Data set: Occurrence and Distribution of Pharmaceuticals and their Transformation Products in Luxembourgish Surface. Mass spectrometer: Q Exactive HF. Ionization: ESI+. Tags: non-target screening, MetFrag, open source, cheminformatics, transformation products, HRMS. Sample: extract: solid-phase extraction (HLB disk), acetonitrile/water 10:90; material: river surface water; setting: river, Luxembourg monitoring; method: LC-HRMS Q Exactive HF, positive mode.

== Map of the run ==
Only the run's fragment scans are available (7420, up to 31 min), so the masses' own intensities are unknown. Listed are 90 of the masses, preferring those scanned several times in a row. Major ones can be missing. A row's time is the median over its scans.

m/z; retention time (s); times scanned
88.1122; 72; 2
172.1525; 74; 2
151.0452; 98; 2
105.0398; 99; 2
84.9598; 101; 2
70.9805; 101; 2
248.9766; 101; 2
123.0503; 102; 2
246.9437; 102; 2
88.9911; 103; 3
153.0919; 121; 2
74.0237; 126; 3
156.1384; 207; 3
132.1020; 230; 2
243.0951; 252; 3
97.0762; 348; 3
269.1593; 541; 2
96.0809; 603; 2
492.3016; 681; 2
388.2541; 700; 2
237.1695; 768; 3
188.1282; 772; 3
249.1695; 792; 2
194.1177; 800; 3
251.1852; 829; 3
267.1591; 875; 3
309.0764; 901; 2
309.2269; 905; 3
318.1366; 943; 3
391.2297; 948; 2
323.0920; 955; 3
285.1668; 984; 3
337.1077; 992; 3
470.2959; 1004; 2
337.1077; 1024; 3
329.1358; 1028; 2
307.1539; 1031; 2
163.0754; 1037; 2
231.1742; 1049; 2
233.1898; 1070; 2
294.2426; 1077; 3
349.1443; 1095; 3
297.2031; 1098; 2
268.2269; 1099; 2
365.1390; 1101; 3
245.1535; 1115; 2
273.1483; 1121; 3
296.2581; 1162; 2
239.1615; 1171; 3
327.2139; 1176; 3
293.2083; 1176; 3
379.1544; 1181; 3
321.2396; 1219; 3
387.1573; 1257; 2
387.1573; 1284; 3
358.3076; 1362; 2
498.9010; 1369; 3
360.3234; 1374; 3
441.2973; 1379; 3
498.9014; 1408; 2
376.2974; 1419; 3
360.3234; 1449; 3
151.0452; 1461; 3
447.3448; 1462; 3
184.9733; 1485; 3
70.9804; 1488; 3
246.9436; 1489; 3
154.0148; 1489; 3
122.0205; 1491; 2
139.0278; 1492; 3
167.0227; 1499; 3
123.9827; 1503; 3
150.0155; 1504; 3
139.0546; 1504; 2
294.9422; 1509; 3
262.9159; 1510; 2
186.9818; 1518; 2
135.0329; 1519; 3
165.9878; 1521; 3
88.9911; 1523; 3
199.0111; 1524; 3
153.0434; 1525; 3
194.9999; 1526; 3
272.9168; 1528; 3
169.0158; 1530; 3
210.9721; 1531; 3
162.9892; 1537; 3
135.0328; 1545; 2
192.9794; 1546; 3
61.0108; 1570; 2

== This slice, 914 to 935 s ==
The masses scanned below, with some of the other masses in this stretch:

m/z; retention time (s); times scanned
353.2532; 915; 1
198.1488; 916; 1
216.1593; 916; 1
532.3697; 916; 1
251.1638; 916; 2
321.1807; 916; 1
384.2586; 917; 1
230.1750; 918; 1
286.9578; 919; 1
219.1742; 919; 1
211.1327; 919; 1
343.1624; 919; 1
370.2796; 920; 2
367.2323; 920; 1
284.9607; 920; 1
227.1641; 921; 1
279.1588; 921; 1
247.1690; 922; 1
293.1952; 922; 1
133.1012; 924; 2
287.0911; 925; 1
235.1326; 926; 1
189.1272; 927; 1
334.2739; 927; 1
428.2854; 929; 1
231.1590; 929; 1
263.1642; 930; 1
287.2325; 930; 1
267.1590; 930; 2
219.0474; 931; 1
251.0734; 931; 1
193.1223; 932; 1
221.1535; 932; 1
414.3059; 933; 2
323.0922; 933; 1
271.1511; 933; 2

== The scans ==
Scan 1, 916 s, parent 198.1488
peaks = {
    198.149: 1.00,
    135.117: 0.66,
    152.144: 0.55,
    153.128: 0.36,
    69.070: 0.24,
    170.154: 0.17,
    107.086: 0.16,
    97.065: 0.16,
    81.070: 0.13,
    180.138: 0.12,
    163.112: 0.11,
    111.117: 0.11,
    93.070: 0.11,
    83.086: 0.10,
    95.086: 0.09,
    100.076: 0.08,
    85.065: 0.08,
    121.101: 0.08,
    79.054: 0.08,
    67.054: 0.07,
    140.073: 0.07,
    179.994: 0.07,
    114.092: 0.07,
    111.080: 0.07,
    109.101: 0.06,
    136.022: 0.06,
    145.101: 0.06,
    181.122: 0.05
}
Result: The ion is C11H20NO2+.
Peak assignments:
67.054 C5H7+ loss of C6H13NO2
69.070 C5H9+ loss of C6H11NO2
79.054 C6H7+ loss of C5H13NO2
81.070 C6H9+ loss of C5H11NO2
83.086 C6H11+ loss of C5H9NO2
85.065 C5H9O+ loss of C6H11NO
93.070 C7H9+ loss of C4H11NO2
95.086 C7H11+ loss of C4H9NO2
97.065 C6H9O+ loss of C5H11NO
100.076 C5H10NO+ loss of C6H10O
107.086 C8H11+ loss of C3H9NO2
109.101 C8H13+ loss of C3H7NO2
111.080 C7H11O+ loss of C4H9NO
111.117 C8H15+ loss of C3H5NO2
114.092 C6H12NO+ loss of C5H8O
121.101 C9H13+ loss of C2H7NO2
135.117 C10H15+ loss of CH5NO2
145.101 C11H13+ loss of 2 H2O + NH3
152.144 C10H18N+ loss of CH2O2
153.128 C10H17O+ loss of CH3NO
163.112 C11H15O+ loss of H2O + NH3
170.154 C10H20NO+ loss of CO
180.138 C11H18NO+ loss of H2O
181.122 C11H17O2+ loss of NH3
198.149 precursor

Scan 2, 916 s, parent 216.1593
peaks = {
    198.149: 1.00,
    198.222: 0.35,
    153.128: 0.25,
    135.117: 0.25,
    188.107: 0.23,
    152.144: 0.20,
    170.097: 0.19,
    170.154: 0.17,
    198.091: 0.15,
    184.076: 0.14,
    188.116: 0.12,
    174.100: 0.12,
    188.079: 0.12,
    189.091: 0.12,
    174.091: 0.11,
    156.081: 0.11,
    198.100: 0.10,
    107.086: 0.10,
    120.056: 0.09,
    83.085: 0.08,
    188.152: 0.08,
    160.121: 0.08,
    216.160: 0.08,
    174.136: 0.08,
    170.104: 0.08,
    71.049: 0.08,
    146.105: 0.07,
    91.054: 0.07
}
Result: Ion C11H22NO3+, likely [M+H]+ of C11H21NO3; structure open.
Peak assignments:
71.049 C4H7O+ loss of C7H15NO2
83.085 C6H11+ loss of C5H11NO3
91.054 C7H7+
107.086 C8H11+
135.117 C10H15+
152.144 C10H18N+ loss of CH2O2 + H2O
153.128 C10H17O+ loss of CH5NO2
170.154 C10H20NO+ loss of CH2O2
198.149 C11H20NO2+ loss of H2O
216.160 precursor

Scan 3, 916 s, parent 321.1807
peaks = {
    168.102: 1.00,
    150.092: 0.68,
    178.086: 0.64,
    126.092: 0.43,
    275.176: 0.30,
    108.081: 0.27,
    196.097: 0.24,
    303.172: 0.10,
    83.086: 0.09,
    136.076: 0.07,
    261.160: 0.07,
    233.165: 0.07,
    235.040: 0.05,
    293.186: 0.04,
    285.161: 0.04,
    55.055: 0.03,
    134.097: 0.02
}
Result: Ion C17H25N2O4+, likely [M+H]+ of C17H24N2O4; structure open.
Peak assignments:
83.086 C6H11+
108.081 C7H10N+
126.092 C7H12NO+ loss of C10H13NO3
136.076 C8H10NO+ loss of C9H15NO3
150.092 C9H12NO+ loss of C8H13NO3
168.102 C9H14NO2+ loss of C8H11NO2
178.086 C10H12NO2+ loss of C7H13NO2
196.097 C10H14NO3+ loss of C7H11NO
233.165 C14H21N2O+ loss of C3H4O3
261.160 C15H21N2O2+ loss of C2H4O2
275.176 C16H23N2O2+ loss of CH2O2
293.186 C16H25N2O3+ loss of CO
303.172 C17H23N2O3+ loss of H2O

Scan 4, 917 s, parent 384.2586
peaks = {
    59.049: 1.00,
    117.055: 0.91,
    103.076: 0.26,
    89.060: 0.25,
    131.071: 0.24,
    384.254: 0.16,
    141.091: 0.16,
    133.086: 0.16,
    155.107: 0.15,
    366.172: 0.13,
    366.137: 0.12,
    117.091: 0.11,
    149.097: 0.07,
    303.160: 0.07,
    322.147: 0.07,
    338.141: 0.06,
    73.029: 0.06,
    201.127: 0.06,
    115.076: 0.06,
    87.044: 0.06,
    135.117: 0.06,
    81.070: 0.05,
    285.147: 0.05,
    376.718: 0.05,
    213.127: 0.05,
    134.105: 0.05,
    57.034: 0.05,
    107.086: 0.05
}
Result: Ion C17H38NO8+, likely [M+NH4]+ of C17H34O8; structure open.
Peak assignments:
57.034 C3H5O+
59.049 C3H7O+
73.029 C3H5O2+
81.070 C6H9+
87.044 C4H7O2+
89.060 C4H9O2+
103.076 C5H11O2+
107.086 C8H11+
115.076 C6H11O2+
117.055 C5H9O3+
117.091 C6H13O2+
131.071 C6H11O3+
133.086 C6H13O3+
135.117 C10H15+
141.091 C8H13O2+
149.097 C10H13O+
155.107 C9H15O2+
201.127 C14H17O+

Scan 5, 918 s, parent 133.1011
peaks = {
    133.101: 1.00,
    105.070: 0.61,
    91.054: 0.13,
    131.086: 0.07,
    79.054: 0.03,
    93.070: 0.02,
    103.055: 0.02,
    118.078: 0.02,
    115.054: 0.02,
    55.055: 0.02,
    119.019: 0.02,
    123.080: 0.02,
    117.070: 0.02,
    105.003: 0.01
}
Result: The ion is C10H13+.
Peak assignments:
79.054 C6H7+ loss of C4H6
91.054 C7H7+ loss of C3H6
105.070 C8H9+ loss of C2H4
133.101 precursor

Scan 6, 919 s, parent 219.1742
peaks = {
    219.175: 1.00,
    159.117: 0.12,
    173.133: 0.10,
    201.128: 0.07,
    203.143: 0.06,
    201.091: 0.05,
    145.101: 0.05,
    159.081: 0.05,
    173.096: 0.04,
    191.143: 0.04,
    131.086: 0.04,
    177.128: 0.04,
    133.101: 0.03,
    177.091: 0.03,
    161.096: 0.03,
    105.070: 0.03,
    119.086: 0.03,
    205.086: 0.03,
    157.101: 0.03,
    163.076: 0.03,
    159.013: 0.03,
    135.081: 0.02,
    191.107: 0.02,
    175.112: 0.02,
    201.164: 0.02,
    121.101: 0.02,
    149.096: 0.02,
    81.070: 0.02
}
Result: The ion is C15H23O+.
Peak assignments:
81.070 C6H9+ loss of C9H14O
105.070 C8H9+ loss of C7H14O
119.086 C9H11+ loss of C6H12O
121.101 C9H13+ loss of C6H10O
131.086 C10H11+ loss of C5H12O
133.101 C10H13+ loss of C5H10O
135.081 C9H11O+ loss of C6H12
145.101 C11H13+ loss of C4H10O
149.096 C10H13O+ loss of C5H10
157.101 C12H13+
159.117 C12H15+ loss of C3H8O
161.096 C11H13O+ loss of C4H10
173.133 C13H17+ loss of C2H6O
175.112 C12H15O+ loss of C3H8
177.128 C12H17O+ loss of C3H6
191.143 C13H19O+ loss of C2H4
201.164 C15H21+ loss of H2O
203.143 C14H19O+ loss of CH4
219.175 precursor

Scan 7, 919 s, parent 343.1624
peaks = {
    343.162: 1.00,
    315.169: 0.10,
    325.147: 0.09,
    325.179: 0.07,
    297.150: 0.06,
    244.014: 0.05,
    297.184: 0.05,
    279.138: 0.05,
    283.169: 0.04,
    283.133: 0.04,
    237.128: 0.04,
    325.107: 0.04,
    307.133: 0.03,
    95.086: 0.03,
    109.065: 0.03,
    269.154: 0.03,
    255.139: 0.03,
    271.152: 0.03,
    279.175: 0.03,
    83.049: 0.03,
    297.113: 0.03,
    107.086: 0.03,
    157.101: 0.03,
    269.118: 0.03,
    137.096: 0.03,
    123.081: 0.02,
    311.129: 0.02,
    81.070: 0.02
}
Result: Comes out with scan 3, and together they fit one molecule, C17H24N2O4, as [M+H]+ there and [M+Na]+ here. That would make the ion C17H24N2NaO4+.

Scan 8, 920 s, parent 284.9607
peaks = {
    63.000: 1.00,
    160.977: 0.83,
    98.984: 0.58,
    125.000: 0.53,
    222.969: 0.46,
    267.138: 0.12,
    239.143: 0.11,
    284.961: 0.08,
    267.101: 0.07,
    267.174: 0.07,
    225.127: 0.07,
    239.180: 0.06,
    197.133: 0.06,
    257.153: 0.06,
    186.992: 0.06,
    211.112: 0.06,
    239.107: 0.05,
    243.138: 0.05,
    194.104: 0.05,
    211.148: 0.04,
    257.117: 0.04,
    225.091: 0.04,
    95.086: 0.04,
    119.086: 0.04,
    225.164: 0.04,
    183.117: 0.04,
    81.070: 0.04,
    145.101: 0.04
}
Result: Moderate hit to Tris(2-chloroethyl) phosphate, O=P(OCCCl)(OCCCl)OCCCl; C6H12Cl3O4P as [M+H]+. The formula is firmer than the structure.

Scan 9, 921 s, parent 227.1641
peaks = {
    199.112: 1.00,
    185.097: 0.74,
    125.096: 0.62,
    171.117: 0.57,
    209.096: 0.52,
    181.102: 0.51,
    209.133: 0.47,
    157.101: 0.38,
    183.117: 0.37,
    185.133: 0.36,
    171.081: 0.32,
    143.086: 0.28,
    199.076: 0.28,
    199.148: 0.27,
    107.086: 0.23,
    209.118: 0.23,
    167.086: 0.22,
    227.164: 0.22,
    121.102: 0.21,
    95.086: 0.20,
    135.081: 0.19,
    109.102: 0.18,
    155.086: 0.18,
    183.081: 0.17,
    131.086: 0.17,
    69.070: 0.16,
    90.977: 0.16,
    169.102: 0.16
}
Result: Ion C13H23O3+, likely [M+H]+ of C13H22O3; structure open.

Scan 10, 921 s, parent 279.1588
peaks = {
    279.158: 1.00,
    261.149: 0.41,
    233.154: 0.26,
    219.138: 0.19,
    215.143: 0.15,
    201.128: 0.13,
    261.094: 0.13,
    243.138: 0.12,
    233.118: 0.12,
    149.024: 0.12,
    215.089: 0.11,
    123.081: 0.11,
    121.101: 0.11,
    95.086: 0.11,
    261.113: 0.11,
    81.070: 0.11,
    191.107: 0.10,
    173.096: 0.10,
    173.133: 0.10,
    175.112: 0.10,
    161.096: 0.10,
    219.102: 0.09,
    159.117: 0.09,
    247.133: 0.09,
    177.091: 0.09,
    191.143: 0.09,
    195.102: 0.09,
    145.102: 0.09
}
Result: Ion C16H23O4+, likely [M+H]+ of C16H22O4; structure open.
Peak assignments:
81.070 C6H9+ loss of C10H14O4
95.086 C7H11+ loss of C9H12O4
121.101 C9H13+ loss of C7H10O4
123.081 C8H11O+ loss of C8H12O3
145.102 C11H13+ loss of C5H10O4
149.024 C8H5O3+ loss of C8H18O
159.117 C12H15+ loss of C4H8O4
161.096 C11H13O+ loss of C5H10O3
173.096 C12H13O+ loss of C4H10O3
173.133 C13H17+ loss of C3H6O4
175.112 C12H15O+ loss of C4H8O3
177.091 C11H13O2+ loss of C5H10O2
191.107 C12H15O2+ loss of C4H8O2
191.143 C13H19O+ loss of C3H4O3
195.102 C11H15O3+ loss of C5H8O
201.128 C14H17O+ loss of C2H6O3
215.143 C15H19O+ loss of CH2O2 + H2O
219.102 C13H15O3+ loss of C3H8O
219.138 C14H19O2+ loss of C2H4O2
233.118 C14H17O3+ loss of C2H6O
233.154 C15H21O2+ loss of CH2O2
243.138 C16H19O2+ loss of 2 H2O
247.133 C15H19O3+ loss of CH4O
261.149 C16H21O3+ loss of H2O
279.158 precursor

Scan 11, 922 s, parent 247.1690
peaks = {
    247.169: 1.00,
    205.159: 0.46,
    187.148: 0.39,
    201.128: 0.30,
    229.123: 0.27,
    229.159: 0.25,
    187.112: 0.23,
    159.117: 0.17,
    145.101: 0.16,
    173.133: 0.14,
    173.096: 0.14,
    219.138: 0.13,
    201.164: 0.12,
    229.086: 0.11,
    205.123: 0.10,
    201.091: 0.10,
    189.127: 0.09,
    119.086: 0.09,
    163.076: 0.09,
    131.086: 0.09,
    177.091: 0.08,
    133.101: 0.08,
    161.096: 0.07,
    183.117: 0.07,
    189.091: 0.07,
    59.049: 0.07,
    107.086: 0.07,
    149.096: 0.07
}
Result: The ion is C16H23O2+.
Peak assignments:
59.049 C3H7O+ loss of C13H16O
107.086 C8H11+ loss of C8H12O2
119.086 C9H11+ loss of C7H12O2
131.086 C10H11+ loss of C6H12O2
133.101 C10H13+ loss of C6H10O2
145.101 C11H13+ loss of C5H10O2
149.096 C10H13O+ loss of C6H10O
159.117 C12H15+ loss of C4H8O2
161.096 C11H13O+ loss of C5H10O
163.076 C10H11O2+ loss of C6H12
173.096 C12H13O+ loss of C4H10O
173.133 C13H17+ loss of C3H6O2
177.091 C11H13O2+ loss of C5H10
183.117 C14H15+
187.112 C13H15O+ loss of C3H8O
187.148 C14H19+ loss of C2H4O2
189.091 C12H13O2+ loss of C4H10
189.127 C13H17O+ loss of C3H6O
201.128 C14H17O+ loss of C2H6O
201.164 C15H21+ loss of CH2O2
205.123 C13H17O2+ loss of C3H6
205.159 C14H21O+ loss of C2H2O
219.138 C14H19O2+ loss of C2H4
229.159 C16H21O+ loss of H2O
247.169 precursor

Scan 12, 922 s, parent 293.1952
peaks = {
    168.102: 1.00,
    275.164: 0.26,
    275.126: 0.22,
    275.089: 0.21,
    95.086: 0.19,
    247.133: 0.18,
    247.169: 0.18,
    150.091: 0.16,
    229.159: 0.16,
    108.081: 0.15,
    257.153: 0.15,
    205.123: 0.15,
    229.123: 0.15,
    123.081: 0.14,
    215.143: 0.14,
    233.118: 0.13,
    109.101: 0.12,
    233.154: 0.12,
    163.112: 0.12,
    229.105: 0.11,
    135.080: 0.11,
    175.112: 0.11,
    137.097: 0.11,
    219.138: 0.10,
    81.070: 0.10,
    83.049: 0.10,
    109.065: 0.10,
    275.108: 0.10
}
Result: Low-mass fragments fit 163.112 C11H15O+, 137.097 C9H13O+, 123.081 C8H11O+, 109.101 C8H13+, 109.065 C7H9O+, 108.081 C7H10N+, 95.086 C7H11+, 83.049 C5H7O+, 81.070 C6H9+. Formula: undetermined. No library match.

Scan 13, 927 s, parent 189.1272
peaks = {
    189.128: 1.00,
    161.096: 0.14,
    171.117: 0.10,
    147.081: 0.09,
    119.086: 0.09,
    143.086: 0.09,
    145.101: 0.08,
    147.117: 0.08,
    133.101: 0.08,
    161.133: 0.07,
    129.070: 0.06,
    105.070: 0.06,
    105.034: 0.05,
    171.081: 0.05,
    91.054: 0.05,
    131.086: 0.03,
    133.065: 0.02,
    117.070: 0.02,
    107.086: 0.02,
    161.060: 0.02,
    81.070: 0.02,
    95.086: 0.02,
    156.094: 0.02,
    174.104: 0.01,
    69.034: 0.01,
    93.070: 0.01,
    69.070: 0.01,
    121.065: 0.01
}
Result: The ion is C13H17O+.
Peak assignments:
69.034 C4H5O+ loss of C9H12
69.070 C5H9+ loss of C8H8O
81.070 C6H9+ loss of C7H8O
91.054 C7H7+ loss of C6H10O
93.070 C7H9+ loss of C6H8O
95.086 C7H11+ loss of C6H6O
105.034 C7H5O+ loss of C6H12
105.070 C8H9+ loss of C5H8O
107.086 C8H11+ loss of C5H6O
117.070 C9H9+ loss of C4H8O
119.086 C9H11+ loss of C4H6O
121.065 C8H9O+ loss of C5H8
129.070 C10H9+ loss of C3H8O
131.086 C10H11+ loss of C3H6O
133.065 C9H9O+ loss of C4H8
133.101 C10H13+ loss of C3H4O
143.086 C11H11+ loss of C2H6O
145.101 C11H13+ loss of C2H4O
147.081 C10H11O+ loss of C3H6
147.117 C11H15+ loss of C2H2O
156.094 C12H12+•
161.096 C11H13O+ loss of C2H4
161.133 C12H17+ loss of CO
171.117 C13H15+ loss of H2O
189.128 precursor

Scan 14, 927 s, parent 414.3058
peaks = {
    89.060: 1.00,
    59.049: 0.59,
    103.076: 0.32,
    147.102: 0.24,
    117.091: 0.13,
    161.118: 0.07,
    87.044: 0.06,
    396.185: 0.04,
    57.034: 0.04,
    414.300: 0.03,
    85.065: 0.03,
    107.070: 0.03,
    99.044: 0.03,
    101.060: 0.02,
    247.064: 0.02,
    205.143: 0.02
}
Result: Ion C19H44NO8+, likely [M+NH4]+ of C19H40O8; structure open.
Possible structures for C19H40O8 [M+NH4]+ (probability):
CC(CO)OCC(C)OCC(C)OCC(C)OCC(C)OCCOCCO (in silico), p=0.08
CC(O)COC(C)COC(C)COC(C)COC(C)COCCOCCO (in silico), p=0.03
none of these, p=0.89
Peak assignments:
59.049 C3H7O+
87.044 C4H7O2+
89.060 C4H9O2+
103.076 C5H11O2+
117.091 C6H13O2+
147.102 C7H15O3+
161.118 C8H17O3+

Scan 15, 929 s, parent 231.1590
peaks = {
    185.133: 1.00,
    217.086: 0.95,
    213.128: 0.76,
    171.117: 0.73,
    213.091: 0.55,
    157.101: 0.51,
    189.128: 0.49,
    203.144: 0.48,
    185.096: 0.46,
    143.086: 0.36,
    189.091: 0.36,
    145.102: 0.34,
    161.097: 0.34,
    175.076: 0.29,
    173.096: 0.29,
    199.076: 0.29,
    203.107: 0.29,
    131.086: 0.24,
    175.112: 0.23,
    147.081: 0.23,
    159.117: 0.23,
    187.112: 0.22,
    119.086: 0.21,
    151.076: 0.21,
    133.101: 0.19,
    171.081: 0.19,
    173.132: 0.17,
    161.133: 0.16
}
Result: Best ion formula, uncertain: C12H23O4+. The call may need more than this one scan.

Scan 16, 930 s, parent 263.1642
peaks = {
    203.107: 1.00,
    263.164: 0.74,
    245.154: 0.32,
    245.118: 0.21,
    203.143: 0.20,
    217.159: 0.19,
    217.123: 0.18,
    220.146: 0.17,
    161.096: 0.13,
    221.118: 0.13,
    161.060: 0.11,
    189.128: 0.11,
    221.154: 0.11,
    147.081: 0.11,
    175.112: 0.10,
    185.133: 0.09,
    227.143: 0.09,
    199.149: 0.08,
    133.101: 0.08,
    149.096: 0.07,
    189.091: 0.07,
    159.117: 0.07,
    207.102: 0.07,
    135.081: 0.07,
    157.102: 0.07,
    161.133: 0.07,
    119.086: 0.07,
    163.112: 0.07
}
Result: The ion is C16H23O3+.
Peak assignments:
119.086 C9H11+ loss of C7H12O3
133.101 C10H13+ loss of C6H10O3
135.081 C9H11O+ loss of C7H12O2
147.081 C10H11O+ loss of C6H12O2
149.096 C10H13O+ loss of C6H10O2
157.102 C12H13+ loss of C4H10O3
159.117 C12H15+ loss of C4H8O3
161.060 C10H9O2+ loss of C6H14O
161.096 C11H13O+ loss of C5H10O2
161.133 C12H17+ loss of C4H6O3
163.112 C11H15O+ loss of C5H8O2
175.112 C12H15O+ loss of C4H8O2
185.133 C14H17+ loss of C2H6O3
189.091 C12H13O2+ loss of C4H10O
189.128 C13H17O+ loss of C3H6O2
199.149 C15H19+ loss of CH2O2 + H2O
203.107 C13H15O2+ loss of C3H8O
203.143 C14H19O+ loss of C2H4O2
207.102 C12H15O3+ loss of C4H8
217.123 C14H17O2+ loss of C2H6O
217.159 C15H21O+ loss of CH2O2
220.146 C14H20O2+•
221.118 C13H17O3+ loss of C3H6
221.154 C14H21O2+ loss of C2H2O
227.143 C16H19O+ loss of 2 H2O
245.154 C16H21O2+ loss of H2O
263.164 precursor

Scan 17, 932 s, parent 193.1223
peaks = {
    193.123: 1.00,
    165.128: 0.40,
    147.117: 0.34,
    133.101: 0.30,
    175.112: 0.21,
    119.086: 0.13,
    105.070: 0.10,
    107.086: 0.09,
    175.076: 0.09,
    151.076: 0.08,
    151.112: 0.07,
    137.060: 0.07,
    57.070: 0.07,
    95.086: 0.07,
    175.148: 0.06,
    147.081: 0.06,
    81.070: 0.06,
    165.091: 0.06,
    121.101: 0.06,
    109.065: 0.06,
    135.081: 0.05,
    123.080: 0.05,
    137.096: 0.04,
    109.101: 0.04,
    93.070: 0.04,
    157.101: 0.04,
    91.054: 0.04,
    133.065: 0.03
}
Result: The ion is C12H17O2+.
Peak assignments:
57.070 C4H9+ loss of C8H8O2
81.070 C6H9+ loss of C6H8O2
91.054 C7H7+ loss of C5H10O2
93.070 C7H9+ loss of C5H8O2
95.086 C7H11+ loss of C5H6O2
105.070 C8H9+ loss of C4H8O2
107.086 C8H11+ loss of C4H6O2
109.065 C7H9O+ loss of C5H8O
109.101 C8H13+ loss of C4H4O2
119.086 C9H11+ loss of C3H6O2
121.101 C9H13+ loss of C3H4O2
123.080 C8H11O+ loss of C4H6O
133.065 C9H9O+ loss of C3H8O
133.101 C10H13+ loss of C2H4O2
135.081 C9H11O+ loss of C3H6O
137.060 C8H9O2+ loss of C4H8
137.096 C9H13O+ loss of C3H4O
147.081 C10H11O+ loss of C2H6O
147.117 C11H15+ loss of CH2O2
151.076 C9H11O2+ loss of C3H6
151.112 C10H15O+ loss of C2H2O
157.101 C12H13+ loss of 2 H2O
165.091 C10H13O2+ loss of C2H4
165.128 C11H17O+ loss of CO
175.112 C12H15O+ loss of H2O
193.123 precursor

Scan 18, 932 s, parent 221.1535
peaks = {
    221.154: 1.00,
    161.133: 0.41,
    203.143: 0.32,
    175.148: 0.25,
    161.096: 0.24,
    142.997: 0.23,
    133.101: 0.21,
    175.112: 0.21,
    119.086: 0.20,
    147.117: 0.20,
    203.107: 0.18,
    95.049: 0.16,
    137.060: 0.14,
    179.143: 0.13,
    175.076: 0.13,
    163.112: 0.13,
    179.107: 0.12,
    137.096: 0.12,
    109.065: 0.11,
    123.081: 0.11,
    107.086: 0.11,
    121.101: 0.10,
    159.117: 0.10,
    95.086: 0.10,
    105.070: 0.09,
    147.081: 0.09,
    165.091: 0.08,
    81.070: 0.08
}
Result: The ion is C14H21O2+.
Peak assignments:
81.070 C6H9+ loss of C8H12O2
95.049 C6H7O+ loss of C8H14O
95.086 C7H11+ loss of C7H10O2
105.070 C8H9+ loss of C6H12O2
107.086 C8H11+ loss of C6H10O2
109.065 C7H9O+ loss of C7H12O
119.086 C9H11+ loss of C5H10O2
121.101 C9H13+ loss of C5H8O2
123.081 C8H11O+ loss of C6H10O
133.101 C10H13+ loss of C4H8O2
137.060 C8H9O2+ loss of C6H12
137.096 C9H13O+ loss of C5H8O
147.081 C10H11O+ loss of C4H10O
147.117 C11H15+ loss of C3H6O2
159.117 C12H15+ loss of C2H6O2
161.096 C11H13O+ loss of C3H8O
161.133 C12H17+ loss of C2H4O2
163.112 C11H15O+ loss of C3H6O
165.091 C10H13O2+ loss of C4H8
175.112 C12H15O+ loss of C2H6O
175.148 C13H19+ loss of CH2O2
179.107 C11H15O2+ loss of C3H6
179.143 C12H19O+ loss of C2H2O
203.143 C14H19O+ loss of H2O
221.154 precursor

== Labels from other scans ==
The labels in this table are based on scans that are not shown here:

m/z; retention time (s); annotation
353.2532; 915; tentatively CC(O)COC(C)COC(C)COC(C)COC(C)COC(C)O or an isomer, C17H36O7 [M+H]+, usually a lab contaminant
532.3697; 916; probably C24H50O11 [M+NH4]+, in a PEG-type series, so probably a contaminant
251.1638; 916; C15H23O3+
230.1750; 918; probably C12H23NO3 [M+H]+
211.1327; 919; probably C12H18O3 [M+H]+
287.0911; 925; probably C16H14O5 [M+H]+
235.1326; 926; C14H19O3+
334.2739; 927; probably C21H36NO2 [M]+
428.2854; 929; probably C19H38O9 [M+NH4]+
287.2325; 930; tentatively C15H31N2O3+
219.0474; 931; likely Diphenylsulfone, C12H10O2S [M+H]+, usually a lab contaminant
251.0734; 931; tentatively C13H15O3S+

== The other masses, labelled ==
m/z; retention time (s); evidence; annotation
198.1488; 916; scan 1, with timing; probably [M+H-H2O]+ of the molecule that gives 216.1593 (C11H21NO3)
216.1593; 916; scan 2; probably C11H21NO3 [M+H]+
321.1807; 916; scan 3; probably C17H24N2O4 [M+H]+
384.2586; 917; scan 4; probably C17H34O8 [M+NH4]+
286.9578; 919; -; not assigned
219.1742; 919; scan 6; C15H23O+
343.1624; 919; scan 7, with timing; probably [M+Na]+ of the molecule that gives 321.1807 (C17H24N2O4)
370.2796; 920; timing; probably [M+NH4]+ of the molecule that gives 353.2532 (tentatively CC(O)COC(C)COC(C)COC(C)COC(C)COC(C)O or an isomer), usually a lab contaminant
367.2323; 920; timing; probably [M+H]+ of the molecule that gives 384.2586 (C17H34O8)
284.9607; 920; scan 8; tentatively Tris(2-chloroethyl) phosphate or an isomer, C6H12Cl3O4P [M+H]+, usually a lab contaminant
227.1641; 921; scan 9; probably C13H22O3 [M+H]+
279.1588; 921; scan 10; probably C16H22O4 [M+H]+
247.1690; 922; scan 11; C16H23O2+
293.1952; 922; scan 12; not assigned
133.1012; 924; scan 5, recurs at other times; C10H13+ (perhaps background, or a peak's tail)
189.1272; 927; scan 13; C13H17O+
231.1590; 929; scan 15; tentatively C12H23O4+
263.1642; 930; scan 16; C16H23O3+
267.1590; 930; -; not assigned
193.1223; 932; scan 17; C12H17O2+
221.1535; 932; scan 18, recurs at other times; C14H21O2+ (perhaps background, or a peak's tail)
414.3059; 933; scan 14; probably C19H40O8 [M+NH4]+, in a PEG-type series, so probably a contaminant
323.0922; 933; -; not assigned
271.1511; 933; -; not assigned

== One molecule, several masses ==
- At 915 s, 2 masses probably come from one molecule, tentatively CC(O)COC(C)COC(C)COC(C)COC(C)COC(C)O or an isomer (C17H36O7), usually a lab contaminant: 353.2532 [M+H]+ and 370.2796 [M+NH4]+.
- At 916 s, 2 masses probably come from one molecule, C11H21NO3: 216.1593 [M+H]+ and 198.1488 [M+H-H2O]+.
- At 916 s, 2 masses probably come from one molecule, C17H24N2O4: 321.1807 [M+H]+ and 343.1624 [M+Na]+.
- At 917 s, 2 masses probably come from one molecule, C17H34O8: 384.2586 [M+NH4]+ and 367.2323 [M+H]+.